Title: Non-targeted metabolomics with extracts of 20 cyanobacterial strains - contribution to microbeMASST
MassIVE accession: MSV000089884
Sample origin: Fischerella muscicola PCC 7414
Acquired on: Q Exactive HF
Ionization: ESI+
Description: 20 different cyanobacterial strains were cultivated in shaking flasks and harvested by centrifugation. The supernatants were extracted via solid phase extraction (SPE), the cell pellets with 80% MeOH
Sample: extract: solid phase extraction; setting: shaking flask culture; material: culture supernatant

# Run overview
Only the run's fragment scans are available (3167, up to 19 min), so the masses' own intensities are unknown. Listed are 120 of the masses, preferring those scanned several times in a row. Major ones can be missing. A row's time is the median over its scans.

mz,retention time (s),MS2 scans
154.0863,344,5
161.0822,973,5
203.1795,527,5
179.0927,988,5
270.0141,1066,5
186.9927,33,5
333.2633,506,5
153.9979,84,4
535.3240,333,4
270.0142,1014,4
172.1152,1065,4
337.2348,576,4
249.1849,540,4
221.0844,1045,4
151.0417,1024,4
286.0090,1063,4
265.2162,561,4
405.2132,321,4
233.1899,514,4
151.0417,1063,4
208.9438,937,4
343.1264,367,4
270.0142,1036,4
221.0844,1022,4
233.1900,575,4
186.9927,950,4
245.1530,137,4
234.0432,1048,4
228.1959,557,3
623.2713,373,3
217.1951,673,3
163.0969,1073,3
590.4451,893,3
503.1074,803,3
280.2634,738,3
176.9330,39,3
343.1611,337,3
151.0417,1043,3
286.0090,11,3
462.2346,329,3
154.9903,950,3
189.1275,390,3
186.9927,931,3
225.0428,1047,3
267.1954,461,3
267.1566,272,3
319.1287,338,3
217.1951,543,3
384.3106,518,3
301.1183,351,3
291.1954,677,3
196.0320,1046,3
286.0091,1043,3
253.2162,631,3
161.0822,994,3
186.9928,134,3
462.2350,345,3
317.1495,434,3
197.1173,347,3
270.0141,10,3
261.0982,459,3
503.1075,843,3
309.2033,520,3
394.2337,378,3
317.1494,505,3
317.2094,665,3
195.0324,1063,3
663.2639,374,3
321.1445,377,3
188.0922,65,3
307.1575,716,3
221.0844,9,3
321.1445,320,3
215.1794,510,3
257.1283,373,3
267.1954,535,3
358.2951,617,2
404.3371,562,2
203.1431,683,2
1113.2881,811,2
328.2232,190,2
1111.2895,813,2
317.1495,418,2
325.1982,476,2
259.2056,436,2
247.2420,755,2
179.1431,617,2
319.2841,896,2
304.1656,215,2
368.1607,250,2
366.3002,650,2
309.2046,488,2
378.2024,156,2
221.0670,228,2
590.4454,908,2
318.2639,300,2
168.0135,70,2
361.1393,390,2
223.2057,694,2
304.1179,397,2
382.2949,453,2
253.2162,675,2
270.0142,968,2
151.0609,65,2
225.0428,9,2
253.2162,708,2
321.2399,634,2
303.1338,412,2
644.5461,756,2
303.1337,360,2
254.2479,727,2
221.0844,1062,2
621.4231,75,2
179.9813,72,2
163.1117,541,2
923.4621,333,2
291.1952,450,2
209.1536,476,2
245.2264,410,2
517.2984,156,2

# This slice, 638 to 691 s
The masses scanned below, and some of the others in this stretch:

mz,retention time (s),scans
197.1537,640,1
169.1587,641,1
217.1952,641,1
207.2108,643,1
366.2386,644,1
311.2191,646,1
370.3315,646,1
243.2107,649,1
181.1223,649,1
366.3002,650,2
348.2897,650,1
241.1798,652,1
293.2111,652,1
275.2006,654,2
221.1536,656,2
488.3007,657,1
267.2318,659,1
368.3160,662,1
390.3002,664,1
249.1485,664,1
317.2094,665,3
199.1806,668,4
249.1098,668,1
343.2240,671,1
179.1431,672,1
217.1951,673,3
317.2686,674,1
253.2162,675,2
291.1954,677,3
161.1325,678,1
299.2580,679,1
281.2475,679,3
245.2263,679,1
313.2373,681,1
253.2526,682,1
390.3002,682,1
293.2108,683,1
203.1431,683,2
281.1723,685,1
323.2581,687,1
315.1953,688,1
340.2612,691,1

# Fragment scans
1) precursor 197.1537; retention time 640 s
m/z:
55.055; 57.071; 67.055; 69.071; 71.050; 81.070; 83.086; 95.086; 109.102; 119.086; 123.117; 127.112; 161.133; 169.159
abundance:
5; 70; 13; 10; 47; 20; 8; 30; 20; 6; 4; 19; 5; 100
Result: Peaks explained: 169.159 C11H21O+, 109.102 C8H13+, 95.086 C7H11+, 81.070 C6H9+, 71.050 C4H7O+, 57.071 C4H9+. The ion is C12H21O2+. Estimated probability 1.00.

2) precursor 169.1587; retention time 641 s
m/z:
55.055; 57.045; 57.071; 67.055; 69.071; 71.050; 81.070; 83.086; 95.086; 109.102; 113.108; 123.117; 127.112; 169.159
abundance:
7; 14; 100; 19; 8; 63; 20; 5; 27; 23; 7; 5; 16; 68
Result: Assigned product ions: 109.102 C8H13+, 95.086 C7H11+, 71.050 C4H7O+, 57.071 C4H9+. The ion is C11H21O+. Possibly formed in the source. Estimated probability 1.00.

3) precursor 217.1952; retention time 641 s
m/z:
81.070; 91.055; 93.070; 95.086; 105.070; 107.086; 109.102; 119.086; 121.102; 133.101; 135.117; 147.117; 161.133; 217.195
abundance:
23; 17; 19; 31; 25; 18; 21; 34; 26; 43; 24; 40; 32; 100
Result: Fragment formulas: 161.133 C12H17+, 147.117 C11H15+, 133.101 C10H13+, 121.102 C9H13+, 119.086 C9H11+, 95.086 C7H11+. The ion is C16H25+. Estimated probability 1.00.

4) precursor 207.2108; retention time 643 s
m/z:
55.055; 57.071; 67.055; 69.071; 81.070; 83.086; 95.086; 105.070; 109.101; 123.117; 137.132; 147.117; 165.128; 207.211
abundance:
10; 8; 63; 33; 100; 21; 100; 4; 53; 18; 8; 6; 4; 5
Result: Assigned product ions: 109.101 C8H13+, 95.086 C7H11+, 83.086 C6H11+, 81.070 C6H9+, 69.071 C5H9+, 67.055 C5H7+. The ion is C15H27+. Estimated probability 1.00.

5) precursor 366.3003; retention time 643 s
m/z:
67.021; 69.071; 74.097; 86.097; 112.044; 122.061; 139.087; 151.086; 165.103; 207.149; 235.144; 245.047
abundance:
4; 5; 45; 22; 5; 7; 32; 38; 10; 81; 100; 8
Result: The ion is C22H40NO3+. A better scan would help confirm this. Some main peaks are unassigned, so the spectrum may be mixed.

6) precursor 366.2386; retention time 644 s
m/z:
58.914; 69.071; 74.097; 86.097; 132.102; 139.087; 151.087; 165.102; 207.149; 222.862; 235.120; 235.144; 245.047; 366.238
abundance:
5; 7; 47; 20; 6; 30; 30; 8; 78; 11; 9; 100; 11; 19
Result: Peaks explained: 235.144 C13H19N2O2+, 207.149 C12H19N2O+, 151.087 C8H11N2O+, 139.087 C7H11N2O+, 86.097 C5H12N+, 74.097 C4H12N+. C19H32N3O4+; most likely C19H31N3O4 as [M+H]+. No structure assigned. Estimated probability 0.78.

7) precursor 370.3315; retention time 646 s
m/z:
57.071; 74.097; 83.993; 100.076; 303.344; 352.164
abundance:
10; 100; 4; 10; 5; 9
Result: Fragment formulas: 100.076 C5H10NO+, 74.097 C4H12N+, 57.071 C4H9+. C22H44NO3+; most likely C22H43NO3 as [M+H]+. No structure assigned. Estimated probability 0.81.

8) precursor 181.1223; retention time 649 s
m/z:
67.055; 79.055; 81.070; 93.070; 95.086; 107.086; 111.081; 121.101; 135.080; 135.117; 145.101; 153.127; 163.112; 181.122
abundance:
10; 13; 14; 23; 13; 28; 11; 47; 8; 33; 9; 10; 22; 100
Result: Losses from the precursor: H2O to 163.112, CO to 153.127, CH2O2 to 135.117, C2H4O2 to 121.101. Fragment formulas: 163.112 C11H15O+, 135.117 C10H15+, 121.101 C9H13+, 107.086 C8H11+, 93.070 C7H9+, 81.070 C6H9+. Likely Dihydroactinidiolide, CC1(C)CCCC2(C)OC(=O)C=C12 (C11H16O2, [M+H]+). Estimated probability 0.80.
Ranked candidates for C11H16O2 [M+H]+: 0.80 Dihydroactinidiolide, CC1(C)CCCC2(C)OC(=O)C=C12; 0.20 something else

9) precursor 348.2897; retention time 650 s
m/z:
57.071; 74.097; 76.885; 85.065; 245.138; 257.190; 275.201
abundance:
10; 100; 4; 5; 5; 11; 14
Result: The ion is C22H38NO2+. Estimated probability 0.99.

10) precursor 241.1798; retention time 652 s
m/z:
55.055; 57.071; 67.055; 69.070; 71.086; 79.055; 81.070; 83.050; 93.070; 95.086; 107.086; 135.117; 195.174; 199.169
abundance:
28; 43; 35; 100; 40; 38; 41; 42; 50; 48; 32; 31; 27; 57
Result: Peaks explained: 199.169 C12H23O2+, 95.086 C7H11+, 93.070 C7H9+, 83.050 C5H7O+, 69.070 C5H9+, 57.071 C4H9+. The ion is C14H25O3+. Estimated probability 0.98.
Ranked candidates for C14H26O4 [M+H-H2O]+: 0.10 CCCCCCCCCC(=O)CC(O)CC(=O)O (in silico); 0.90 something else

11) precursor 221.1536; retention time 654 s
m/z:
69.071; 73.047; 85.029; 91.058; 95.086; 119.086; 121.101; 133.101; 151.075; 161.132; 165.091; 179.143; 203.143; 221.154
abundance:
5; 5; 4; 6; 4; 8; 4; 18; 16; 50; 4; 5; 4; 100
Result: Fragments: 161.132 C12H17+, 151.075 C9H11O2+, 133.101 C10H13+, 119.086 C9H11+. The ion is C14H21O2+. Estimated probability 1.00.

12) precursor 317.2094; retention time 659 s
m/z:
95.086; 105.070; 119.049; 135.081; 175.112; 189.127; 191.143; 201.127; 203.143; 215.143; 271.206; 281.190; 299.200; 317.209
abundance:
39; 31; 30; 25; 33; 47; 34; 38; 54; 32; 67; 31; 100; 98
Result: Losses from the precursor: H2O to 299.200, 2 H2O to 281.190, CH2O2 to 271.206. Tentative composition C18H30NaO3+. Another ion of the same compound would help confirm this. Estimated probability 0.67.

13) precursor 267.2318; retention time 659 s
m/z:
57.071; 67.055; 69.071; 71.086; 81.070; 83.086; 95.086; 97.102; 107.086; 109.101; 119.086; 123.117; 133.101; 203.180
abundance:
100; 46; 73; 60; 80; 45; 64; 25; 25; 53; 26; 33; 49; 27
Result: Assigned product ions: 81.070 C6H9+, 57.071 C4H9+. The ion is C17H31O2+. Estimated probability 1.00.
Ranked candidates for C17H32O3 [M+H-H2O]+: 0.13 10-oxoheptadecanoic acid, CCCCCCCC(=O)CCCCCCCCC(=O)O (in silico); 0.04 13-oxoheptadecanoic acid, CCCCC(=O)CCCCCCCCCCCC(=O)O; 0.83 something else

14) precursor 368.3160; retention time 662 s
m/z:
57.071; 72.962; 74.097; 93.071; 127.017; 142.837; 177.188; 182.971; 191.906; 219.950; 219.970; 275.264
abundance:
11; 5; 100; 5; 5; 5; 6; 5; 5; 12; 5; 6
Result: Fragment formulas: 93.071 C7H9+, 74.097 C4H12N+, 57.071 C4H9+. The ion is C22H42NO3+. Estimated probability 0.93.

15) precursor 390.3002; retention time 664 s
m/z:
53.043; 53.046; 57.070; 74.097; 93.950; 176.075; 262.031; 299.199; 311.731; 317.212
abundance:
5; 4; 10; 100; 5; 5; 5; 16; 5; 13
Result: The ion is C24H40NO3+. A better scan would help confirm this. Estimated probability 0.97.

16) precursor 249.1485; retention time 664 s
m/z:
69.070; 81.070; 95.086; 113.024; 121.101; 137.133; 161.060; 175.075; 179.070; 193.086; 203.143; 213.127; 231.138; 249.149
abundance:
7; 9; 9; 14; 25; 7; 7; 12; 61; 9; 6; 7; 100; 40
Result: Assigned product ions: 231.138 C15H19O2+, 179.070 C10H11O3+. C15H21O3+; most likely C15H20O3 as [M+H]+. No structure assigned. Estimated probability 0.77.

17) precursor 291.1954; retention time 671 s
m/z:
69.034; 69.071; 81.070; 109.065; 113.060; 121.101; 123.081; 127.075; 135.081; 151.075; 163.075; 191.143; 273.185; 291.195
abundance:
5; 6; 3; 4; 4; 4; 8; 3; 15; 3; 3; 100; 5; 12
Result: Fragments: 191.143 C13H19O+, 135.081 C9H11O+, 123.081 C8H11O+, 69.071 C5H9+. The ion is C18H27O3+. Estimated probability 0.99.

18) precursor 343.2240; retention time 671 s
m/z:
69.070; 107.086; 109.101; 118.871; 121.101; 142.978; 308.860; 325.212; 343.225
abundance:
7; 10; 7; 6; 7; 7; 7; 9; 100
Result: C20H32NaO3+; most likely C20H32O3 as [M+Na]+. No structure assigned. Another ion of the same compound would help confirm this. Estimated probability 0.77.

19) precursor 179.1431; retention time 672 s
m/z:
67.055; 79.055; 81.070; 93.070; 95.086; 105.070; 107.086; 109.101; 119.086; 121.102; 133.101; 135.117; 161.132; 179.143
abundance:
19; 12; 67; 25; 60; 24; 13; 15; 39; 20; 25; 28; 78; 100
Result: Assigned ions: 161.132 C12H17+, 119.086 C9H11+, 95.086 C7H11+, 81.070 C6H9+. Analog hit: 10-Hydroxydecanoic acid | O=C(O)CCCCCCCCCO | [M+H-2H2O]+ | delta +26.0157 | +C2H2. 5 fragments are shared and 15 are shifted. That gives C12H19O+. Likely change: C2H2 more (two carbons and a double bond). The scaffold is a hypothesis.

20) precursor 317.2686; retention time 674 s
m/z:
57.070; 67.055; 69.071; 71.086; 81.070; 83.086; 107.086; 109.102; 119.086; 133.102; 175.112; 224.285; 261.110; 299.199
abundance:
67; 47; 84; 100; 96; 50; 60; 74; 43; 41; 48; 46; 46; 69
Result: Peaks explained: 109.102 C8H13+, 81.070 C6H9+, 71.086 C5H11+, 69.071 C5H9+. Likely 9,10-Dihydroxystearic acid, CCCCCCCCC(O)C(O)CCCCCCCC(=O)O or a close isomer (C18H36O4, [M+H]+). Estimated probability 0.76.
Ranked candidates for C18H36O4 [M+H]+: 0.35 9,10-Dihydroxystearic acid, CCCCCCCCC(O)C(O)CCCCCCCC(=O)O; 0.65 something else

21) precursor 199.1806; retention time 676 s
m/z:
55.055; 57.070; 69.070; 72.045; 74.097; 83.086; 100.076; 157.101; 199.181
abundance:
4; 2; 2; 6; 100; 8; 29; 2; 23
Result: Assigned ions: 100.076 C5H10NO+, 83.086 C6H11+, 74.097 C4H12N+, 72.045 C3H6NO+. C11H23N2O+; most likely C11H22N2O as [M+H]+. No structure assigned. Estimated probability 0.96. Class: Organic carbonic acids and derivatives.
Ranked candidates for C11H22N2O [M+H]+: 0.20 3-cyclohexyl-1,1-diethylurea, CCN(CC)C(=O)NC1CCCCC1; 0.80 something else

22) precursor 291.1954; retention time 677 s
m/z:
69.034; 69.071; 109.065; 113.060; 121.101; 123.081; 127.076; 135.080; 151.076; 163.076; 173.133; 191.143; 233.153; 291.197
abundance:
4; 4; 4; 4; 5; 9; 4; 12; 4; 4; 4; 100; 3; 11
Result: Fragments: 191.143 C13H19O+, 135.080 C9H11O+, 123.081 C8H11O+, 121.101 C9H13+, 109.065 C7H9O+, 69.034 C4H5O+. The ion is C18H27O3+. Estimated probability 1.00.

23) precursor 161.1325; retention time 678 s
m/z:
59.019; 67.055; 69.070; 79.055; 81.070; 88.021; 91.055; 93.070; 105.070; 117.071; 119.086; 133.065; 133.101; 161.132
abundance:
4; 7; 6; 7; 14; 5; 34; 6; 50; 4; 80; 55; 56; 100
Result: Fragments: 133.101 C10H13+, 119.086 C9H11+, 105.070 C8H9+, 91.055 C7H7+. The ion is C12H17+. Estimated probability 1.00.
Ranked candidates for C12H18O [M+H-H2O]+: 0.03 1-ethenyl-2-methyl-5-prop-1-en-2-ylcyclohex-2-en-1-ol, C=CC1(O)CC(C(=C)C)CC=C1C; 0.03 CC1(C)C2CC=C(C3(O)CC3)C1C2; 0.03 3-(6,6-dimethyl-2-bicyclo[3.1.1]hept-2-enyl)prop-2-en-1-ol, CC1(C)C2CC=C(C=CCO)C1C2; 0.03 4,7-dimethyl-2,3,4,4a,5,6-hexahydronaphthalen-2-ol, CC1=CC2=CC(O)CC(C)C2CC1; 0.88 something else

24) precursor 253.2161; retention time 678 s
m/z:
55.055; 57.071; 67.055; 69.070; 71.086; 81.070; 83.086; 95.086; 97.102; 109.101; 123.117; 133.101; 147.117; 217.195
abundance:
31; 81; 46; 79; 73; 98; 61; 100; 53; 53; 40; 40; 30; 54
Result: The ion is C16H29O2+. Estimated probability 1.00.

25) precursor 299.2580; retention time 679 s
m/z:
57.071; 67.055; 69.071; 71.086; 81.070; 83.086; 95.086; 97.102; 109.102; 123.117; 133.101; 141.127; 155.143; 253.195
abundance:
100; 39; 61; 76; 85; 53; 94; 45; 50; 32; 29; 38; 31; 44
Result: Fragment formulas: 95.086 C7H11+, 83.086 C6H11+, 81.070 C6H9+, 71.086 C5H11+, 69.071 C5H9+, 57.071 C4H9+. C18H35O3+; most likely C18H34O3 as [M+H]+. No structure assigned. Estimated probability 0.82. Class: Fatty Acyls.

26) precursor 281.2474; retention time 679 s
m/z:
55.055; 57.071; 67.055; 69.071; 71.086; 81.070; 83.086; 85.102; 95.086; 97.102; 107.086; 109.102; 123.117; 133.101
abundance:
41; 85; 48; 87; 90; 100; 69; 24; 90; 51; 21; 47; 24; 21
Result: Peaks explained: 81.070 C6H9+, 71.086 C5H11+. The ion is C18H33O2+. Estimated probability 1.00. Class: Fatty Acyls.

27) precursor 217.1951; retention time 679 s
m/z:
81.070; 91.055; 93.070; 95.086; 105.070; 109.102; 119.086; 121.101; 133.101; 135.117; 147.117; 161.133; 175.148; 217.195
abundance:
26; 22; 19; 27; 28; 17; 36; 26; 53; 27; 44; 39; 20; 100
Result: Assigned ions: 161.133 C12H17+, 147.117 C11H15+, 133.101 C10H13+, 119.086 C9H11+. The ion is C16H25+. Estimated probability 1.00.

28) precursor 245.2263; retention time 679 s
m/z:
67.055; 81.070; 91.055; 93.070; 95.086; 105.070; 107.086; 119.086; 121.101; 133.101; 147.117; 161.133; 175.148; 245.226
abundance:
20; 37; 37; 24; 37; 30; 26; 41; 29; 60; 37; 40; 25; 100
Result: Assigned product ions: 161.133 C12H17+, 147.117 C11H15+, 133.101 C10H13+, 119.086 C9H11+. The ion is C18H29+. Estimated probability 1.00.

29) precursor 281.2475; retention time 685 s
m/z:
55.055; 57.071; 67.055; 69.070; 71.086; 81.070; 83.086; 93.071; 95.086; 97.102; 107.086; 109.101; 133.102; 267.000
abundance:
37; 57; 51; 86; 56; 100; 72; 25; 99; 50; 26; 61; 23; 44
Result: Assigned product ions: 109.101 C8H13+, 95.086 C7H11+, 83.086 C6H11+, 81.070 C6H9+, 69.070 C5H9+, 57.071 C4H9+. The ion is C18H33O2+. Estimated probability 1.00.

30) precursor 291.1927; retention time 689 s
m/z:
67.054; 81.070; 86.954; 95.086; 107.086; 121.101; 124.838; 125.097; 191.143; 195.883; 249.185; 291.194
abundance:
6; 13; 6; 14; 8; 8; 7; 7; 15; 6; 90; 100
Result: The ion is C16H28NaO3+. Another ion of the same compound would help confirm this. Estimated probability 0.94.

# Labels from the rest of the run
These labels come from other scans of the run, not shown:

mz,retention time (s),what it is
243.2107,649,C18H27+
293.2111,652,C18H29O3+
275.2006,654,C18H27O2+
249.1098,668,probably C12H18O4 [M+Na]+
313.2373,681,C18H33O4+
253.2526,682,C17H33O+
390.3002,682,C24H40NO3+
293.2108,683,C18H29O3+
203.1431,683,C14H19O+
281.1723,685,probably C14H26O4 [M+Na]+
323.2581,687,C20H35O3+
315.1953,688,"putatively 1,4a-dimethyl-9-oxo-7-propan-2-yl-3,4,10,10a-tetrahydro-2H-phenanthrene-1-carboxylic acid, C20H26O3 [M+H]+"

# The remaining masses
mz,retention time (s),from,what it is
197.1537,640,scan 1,C12H21O2+
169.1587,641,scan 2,C11H21O+
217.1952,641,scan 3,C16H25+
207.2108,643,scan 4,C15H27+
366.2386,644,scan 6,probably C19H31N3O4 [M+H]+
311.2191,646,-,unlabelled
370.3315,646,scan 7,probably C22H43NO3 [M+H]+
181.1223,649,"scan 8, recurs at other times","likely Dihydroactinidiolide, C11H16O2 [M+H]+ (perhaps background, or a peak's tail)"
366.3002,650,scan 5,probably C22H40NO3+ (the spectrum may be mixed)
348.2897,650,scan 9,C22H38NO2+
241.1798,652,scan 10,C14H25O3+
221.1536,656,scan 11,C14H21O2+
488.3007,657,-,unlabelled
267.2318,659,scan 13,C17H31O2+
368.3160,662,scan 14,C22H42NO3+
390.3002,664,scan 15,probably C24H40NO3+
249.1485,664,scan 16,probably C15H20O3 [M+H]+
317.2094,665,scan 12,tentatively C18H30NaO3+
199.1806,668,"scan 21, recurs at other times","probably C11H22N2O [M+H]+ (perhaps background, or a peak's tail)"
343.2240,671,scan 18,probably C20H32O3 [M+Na]+
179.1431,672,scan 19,C12H19O+
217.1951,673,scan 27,C16H25+
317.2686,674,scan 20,"likely 9,10-Dihydroxystearic acid or an isomer, C18H36O4 [M+H]+"
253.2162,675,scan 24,C16H29O2+
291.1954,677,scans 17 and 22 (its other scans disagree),C18H27O3+
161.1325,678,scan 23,C12H17+
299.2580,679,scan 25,probably C18H34O3 [M+H]+
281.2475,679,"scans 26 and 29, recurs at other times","C18H33O2+ (perhaps background, or a peak's tail)"
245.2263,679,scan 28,C18H29+
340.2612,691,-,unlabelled